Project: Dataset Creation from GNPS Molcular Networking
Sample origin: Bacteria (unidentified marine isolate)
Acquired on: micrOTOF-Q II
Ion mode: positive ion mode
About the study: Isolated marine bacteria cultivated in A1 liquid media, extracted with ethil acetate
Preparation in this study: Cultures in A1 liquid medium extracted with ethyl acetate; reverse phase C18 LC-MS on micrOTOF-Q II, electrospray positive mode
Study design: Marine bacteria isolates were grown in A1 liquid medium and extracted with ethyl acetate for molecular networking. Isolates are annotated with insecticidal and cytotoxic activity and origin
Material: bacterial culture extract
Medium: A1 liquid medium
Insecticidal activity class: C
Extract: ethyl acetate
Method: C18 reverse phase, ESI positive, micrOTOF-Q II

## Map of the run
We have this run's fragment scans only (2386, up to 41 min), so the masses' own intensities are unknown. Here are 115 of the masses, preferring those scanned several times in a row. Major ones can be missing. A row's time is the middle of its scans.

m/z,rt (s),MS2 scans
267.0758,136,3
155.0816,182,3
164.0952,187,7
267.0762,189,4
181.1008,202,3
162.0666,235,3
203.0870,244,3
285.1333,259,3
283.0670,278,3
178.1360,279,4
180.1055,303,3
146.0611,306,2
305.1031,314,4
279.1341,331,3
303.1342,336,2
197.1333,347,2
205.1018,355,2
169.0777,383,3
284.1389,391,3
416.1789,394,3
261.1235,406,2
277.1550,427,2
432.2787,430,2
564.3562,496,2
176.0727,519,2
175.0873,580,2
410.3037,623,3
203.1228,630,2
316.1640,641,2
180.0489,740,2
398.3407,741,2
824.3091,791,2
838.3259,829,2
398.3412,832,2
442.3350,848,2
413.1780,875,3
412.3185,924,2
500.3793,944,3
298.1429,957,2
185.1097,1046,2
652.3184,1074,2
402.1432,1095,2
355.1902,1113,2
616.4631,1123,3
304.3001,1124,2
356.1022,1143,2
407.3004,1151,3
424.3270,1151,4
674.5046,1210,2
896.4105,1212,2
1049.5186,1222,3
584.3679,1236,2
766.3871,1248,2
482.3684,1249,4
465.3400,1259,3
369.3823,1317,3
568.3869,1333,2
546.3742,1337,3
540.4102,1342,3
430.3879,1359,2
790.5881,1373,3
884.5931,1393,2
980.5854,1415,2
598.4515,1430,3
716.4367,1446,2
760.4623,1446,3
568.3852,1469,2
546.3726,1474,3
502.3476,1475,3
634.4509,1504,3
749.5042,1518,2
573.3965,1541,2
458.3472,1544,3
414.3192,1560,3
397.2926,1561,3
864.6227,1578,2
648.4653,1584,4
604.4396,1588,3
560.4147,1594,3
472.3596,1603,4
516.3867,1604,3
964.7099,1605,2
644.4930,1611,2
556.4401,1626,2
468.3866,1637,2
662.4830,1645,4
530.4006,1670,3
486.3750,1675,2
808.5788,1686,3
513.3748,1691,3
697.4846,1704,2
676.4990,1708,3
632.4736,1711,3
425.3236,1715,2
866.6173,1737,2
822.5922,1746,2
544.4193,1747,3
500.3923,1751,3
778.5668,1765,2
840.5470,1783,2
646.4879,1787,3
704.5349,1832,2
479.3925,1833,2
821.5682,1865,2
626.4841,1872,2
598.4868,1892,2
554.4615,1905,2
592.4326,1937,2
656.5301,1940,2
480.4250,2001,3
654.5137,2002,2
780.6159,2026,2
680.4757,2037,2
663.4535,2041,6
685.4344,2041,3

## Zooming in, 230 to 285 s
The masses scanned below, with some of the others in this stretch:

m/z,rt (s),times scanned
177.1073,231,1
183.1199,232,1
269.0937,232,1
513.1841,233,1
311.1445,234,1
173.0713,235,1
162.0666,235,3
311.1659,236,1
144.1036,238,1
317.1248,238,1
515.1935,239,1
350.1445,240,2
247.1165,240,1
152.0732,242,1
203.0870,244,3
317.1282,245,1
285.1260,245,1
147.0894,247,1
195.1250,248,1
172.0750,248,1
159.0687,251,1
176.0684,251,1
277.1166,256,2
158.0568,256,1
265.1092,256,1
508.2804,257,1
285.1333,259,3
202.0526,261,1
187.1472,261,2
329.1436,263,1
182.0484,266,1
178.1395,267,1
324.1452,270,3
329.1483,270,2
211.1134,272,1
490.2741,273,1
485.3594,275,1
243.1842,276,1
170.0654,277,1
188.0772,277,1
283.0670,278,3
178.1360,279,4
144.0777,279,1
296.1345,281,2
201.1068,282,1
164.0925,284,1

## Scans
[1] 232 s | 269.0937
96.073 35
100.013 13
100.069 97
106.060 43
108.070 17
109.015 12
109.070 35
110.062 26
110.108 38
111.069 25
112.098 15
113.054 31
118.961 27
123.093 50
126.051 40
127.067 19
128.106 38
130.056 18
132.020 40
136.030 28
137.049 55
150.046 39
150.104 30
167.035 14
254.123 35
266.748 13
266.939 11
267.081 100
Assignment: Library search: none. No formula scored well. Precursor loses C5H8O4 to 137.049. Fragments with one fitting formula: 123.093 C7H11N2+.

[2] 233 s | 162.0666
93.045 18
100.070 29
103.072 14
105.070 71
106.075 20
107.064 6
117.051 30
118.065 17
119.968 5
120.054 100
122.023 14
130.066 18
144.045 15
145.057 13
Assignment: Composition C8H8N3O+; not identified further. This scan alone may not settle the call. Some main peaks are unassigned, so the spectrum may be mixed.

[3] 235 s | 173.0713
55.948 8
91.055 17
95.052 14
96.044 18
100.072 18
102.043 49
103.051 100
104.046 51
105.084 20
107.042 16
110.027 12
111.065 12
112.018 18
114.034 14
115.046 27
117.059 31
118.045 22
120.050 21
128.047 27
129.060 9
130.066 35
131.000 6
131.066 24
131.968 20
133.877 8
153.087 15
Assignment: Best ion formula, uncertain: C10H9N2O+. This scan alone may not settle the call. Some main peaks are unassigned, so the spectrum may be mixed.

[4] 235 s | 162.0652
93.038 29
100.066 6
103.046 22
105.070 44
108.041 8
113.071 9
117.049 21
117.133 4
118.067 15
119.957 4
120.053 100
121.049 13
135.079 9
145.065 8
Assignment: Best ion formula, uncertain: C8H8N3O+. This scan alone may not settle the call. Some main peaks are unassigned, so the spectrum may be mixed.

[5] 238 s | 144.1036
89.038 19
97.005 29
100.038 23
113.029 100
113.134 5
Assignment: Best ion formula, uncertain: C7H14NO2+. This scan alone may not settle the call. Some main peaks are unassigned, so the spectrum may be mixed.

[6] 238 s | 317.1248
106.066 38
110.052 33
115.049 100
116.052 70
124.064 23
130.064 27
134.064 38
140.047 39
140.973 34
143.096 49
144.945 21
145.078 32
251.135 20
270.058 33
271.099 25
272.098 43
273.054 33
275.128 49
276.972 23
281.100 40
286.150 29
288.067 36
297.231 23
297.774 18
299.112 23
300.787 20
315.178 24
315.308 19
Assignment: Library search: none. No formula scored well. Precursor loses H2O to 299.112, 2 H2O to 281.100.

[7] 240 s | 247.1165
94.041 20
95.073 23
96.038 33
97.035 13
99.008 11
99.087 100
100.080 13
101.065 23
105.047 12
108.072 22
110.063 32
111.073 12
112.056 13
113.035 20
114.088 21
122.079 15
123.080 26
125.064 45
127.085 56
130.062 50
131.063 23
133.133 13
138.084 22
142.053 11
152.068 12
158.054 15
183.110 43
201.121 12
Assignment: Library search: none. No formula scored well. Fragments with one fitting formula: 122.079 C4H12NO3+, 99.008 C4H3O3+.

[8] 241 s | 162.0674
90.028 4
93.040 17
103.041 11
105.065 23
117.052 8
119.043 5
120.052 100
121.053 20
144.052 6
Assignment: Best ion formula, uncertain: C8H8N3O+. This scan alone may not settle the call. Some main peaks are unassigned, so the spectrum may be mixed.

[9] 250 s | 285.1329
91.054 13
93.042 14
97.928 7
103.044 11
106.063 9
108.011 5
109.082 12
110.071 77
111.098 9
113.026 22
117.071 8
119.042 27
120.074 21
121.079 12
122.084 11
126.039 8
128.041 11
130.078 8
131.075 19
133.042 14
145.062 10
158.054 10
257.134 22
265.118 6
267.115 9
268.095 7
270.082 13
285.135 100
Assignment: Best ion formula, uncertain: C15H17N4O2+. This scan alone may not settle the call.

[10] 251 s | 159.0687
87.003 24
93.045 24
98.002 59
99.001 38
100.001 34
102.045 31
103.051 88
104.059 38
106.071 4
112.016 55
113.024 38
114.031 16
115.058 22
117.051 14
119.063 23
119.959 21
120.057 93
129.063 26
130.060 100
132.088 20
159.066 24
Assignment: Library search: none. No formula scored well.

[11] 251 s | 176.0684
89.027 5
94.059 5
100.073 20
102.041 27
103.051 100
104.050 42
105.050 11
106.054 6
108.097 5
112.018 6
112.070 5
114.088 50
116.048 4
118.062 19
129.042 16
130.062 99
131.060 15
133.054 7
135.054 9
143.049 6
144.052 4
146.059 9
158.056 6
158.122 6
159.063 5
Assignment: Best ion formula, uncertain: C8H11NNaO2+.
Fragment ions: 158.056 C8H9NNaO+ (H2O lost); 146.059 C7H9NNaO+ (CH2O lost); 130.062 C7H9NNa+ (CH2O2 lost); 118.062 C6H9NNa+ (C2H2O2 lost); 104.050 C7H6N+

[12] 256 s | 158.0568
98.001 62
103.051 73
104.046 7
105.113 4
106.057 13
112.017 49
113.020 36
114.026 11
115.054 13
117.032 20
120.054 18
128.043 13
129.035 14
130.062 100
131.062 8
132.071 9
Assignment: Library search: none. Candidate ion formulas, none certain: C5H8N3O3+, score 0.32. Precursor loses CO to 130.062.

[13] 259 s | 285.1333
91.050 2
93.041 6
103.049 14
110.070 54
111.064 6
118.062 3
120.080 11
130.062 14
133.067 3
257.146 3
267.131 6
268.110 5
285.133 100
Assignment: Best ion formula, uncertain: C15H17N4O2+. Class: Carboxylic acids and derivatives.
Fragment ions: 285.133 C15H17N4O2+ precursor; 130.062 C4H8N3O2+ (C11H9N lost); 120.080 C8H10N+ (C7H7N3O2 lost); 118.062 C3H8N3O2+ (C12H9N lost); 110.070 C5H8N3+ (C10H9NO2 lost); 103.049 C3H7N2O2+ (C12H10N2 lost); 91.050 C2H7N2O2+ (C13H10N2 lost)

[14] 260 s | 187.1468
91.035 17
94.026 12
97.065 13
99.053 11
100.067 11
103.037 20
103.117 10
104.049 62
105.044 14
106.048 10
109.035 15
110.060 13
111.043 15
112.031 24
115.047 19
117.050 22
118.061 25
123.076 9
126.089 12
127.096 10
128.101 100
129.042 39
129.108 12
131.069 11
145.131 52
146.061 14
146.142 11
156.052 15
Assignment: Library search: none. No formula scored well.

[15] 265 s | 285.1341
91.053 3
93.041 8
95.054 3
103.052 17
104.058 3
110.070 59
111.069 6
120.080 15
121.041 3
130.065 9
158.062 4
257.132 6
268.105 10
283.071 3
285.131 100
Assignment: Best ion formula, uncertain: C15H17N4O2+.
Fragment ions: 285.131 C15H17N4O2+ precursor; 268.105 C15H14N3O2+ (NH3 lost); 130.065 C9H8N+ (C6H9N3O2 lost); 120.080 C8H10N+ (C7H7N3O2 lost); 110.070 C5H8N3+ (C10H9NO2 lost); 91.053 C7H7+ (C8H10N4O2 lost)

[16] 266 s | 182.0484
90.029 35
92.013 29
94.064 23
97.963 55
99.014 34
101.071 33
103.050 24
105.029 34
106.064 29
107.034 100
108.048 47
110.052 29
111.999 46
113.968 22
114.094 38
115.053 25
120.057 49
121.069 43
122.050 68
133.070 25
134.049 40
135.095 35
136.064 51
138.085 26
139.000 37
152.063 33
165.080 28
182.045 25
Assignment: Tentatively 6-Methylthioguanine, CSc1nc(N)nc2[nH]cnc12 (C6H7N5S, [M+H]+). Some main peaks are unassigned, so the spectrum may be mixed.

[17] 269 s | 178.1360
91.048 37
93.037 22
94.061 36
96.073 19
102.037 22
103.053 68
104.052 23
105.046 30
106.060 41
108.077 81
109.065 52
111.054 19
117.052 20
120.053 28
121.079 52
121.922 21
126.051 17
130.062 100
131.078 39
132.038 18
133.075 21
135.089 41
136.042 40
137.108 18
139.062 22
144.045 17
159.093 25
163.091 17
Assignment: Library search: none. No formula scored well. Fragments with one fitting formula: 137.108 C8H13N2+.

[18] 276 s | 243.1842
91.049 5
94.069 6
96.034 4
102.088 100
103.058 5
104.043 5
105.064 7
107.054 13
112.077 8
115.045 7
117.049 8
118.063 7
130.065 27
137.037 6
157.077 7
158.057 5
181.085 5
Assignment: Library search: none. No formula scored well. Fragments with one fitting formula: 112.077 C6H10NO+.

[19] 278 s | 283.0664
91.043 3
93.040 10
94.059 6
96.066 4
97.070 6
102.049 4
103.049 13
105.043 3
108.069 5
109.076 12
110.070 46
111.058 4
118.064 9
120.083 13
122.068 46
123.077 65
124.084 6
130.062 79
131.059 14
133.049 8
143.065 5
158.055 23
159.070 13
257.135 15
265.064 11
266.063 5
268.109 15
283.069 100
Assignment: Best ion formula, uncertain: C11H15N4OS2+. This scan alone may not settle the call.

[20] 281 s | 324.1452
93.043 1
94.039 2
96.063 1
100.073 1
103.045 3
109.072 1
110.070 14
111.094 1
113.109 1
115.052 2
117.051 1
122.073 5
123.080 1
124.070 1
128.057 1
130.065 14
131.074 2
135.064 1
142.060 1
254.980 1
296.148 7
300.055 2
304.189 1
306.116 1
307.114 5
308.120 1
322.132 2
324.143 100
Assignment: Best ion formula, uncertain: C17H18N5O2+.
Fragment ions: 324.143 C17H18N5O2+ precursor; 296.148 C16H18N5O+ (CO lost); 142.060 C5H8N3O2+ (C12H10N2 lost); 135.064 C6H7N4+ (C11H11NO2 lost); 130.065 C9H8N+ (C8H10N4O2 lost); 123.080 C8H11O+; 115.052 C9H7+; 110.070 C5H8N3+; 94.039 C4H4N3+; 93.043 C5H5N2+

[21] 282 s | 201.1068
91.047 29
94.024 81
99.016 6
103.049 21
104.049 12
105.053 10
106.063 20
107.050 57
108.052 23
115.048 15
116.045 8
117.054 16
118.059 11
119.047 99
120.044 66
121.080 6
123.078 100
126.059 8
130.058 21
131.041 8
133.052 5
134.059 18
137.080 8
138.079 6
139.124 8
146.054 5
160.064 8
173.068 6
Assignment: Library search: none. No formula scored well. Fragments with one fitting formula: 139.124 C8H15N2+, 105.053 C4H9O3+.

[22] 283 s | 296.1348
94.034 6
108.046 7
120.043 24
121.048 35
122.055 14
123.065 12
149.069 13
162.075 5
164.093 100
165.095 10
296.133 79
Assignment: C12H17N5O4, seen as [M+H]+. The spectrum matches N6,N6-Dimethyladenosine, CN(C)c1ncnc2c1ncn2C1OC(CO)C(O)C1O (MSI level 2).
Fragment ions: 296.133 C12H18N5O4+ precursor; 164.093 C7H10N5+ (C5H8O4 lost); 162.075 C6H12NO4+ (C6H6N4 lost); 120.043 C7H6NO+ (C5H12N4O3 lost)

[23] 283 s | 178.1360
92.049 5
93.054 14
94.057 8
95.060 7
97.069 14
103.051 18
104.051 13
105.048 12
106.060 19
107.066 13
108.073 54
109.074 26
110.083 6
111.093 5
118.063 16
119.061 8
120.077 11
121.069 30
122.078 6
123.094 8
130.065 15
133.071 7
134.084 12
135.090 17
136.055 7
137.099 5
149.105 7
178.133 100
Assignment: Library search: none. No formula scored well. Precursor loses C3H9N to 119.061. Fragments with one fitting formula: 111.093 C6H11N2+, 95.060 C5H7N2+.

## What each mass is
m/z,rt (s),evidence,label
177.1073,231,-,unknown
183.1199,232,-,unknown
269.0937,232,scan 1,unknown
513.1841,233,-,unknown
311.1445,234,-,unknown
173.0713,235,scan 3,tentatively C10H9N2O+ (the spectrum may be mixed)
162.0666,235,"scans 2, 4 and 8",probably C8H8N3O+ (the spectrum may be mixed)
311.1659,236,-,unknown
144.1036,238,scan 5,tentatively C7H14NO2+ (the spectrum may be mixed)
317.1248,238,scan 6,unknown
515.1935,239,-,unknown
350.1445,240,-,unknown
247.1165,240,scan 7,unknown
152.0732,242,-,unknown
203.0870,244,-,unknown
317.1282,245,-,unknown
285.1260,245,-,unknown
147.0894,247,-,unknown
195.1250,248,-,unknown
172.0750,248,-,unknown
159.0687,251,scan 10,unknown
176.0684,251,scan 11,tentatively C8H11NNaO2+
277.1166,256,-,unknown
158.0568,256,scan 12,unknown
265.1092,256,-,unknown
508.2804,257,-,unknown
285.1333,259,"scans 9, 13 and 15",tentatively C15H17N4O2+
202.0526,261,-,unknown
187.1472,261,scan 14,unknown
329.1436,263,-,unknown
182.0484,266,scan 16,"tentatively 6-Methylthioguanine, C6H7N5S [M+H]+ (the spectrum may be mixed)"
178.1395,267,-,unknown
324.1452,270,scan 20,tentatively C17H18N5O2+
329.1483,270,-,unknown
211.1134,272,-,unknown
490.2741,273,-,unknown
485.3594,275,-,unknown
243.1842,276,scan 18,unknown
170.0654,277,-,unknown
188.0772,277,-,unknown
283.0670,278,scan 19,tentatively C11H15N4OS2+
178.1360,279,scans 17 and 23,unknown
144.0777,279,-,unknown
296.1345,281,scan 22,"putatively N6,N6-Dimethyladenosine, C12H17N5O4 [M+H]+"
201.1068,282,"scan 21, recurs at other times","unknown (perhaps background, or a peak's tail)"
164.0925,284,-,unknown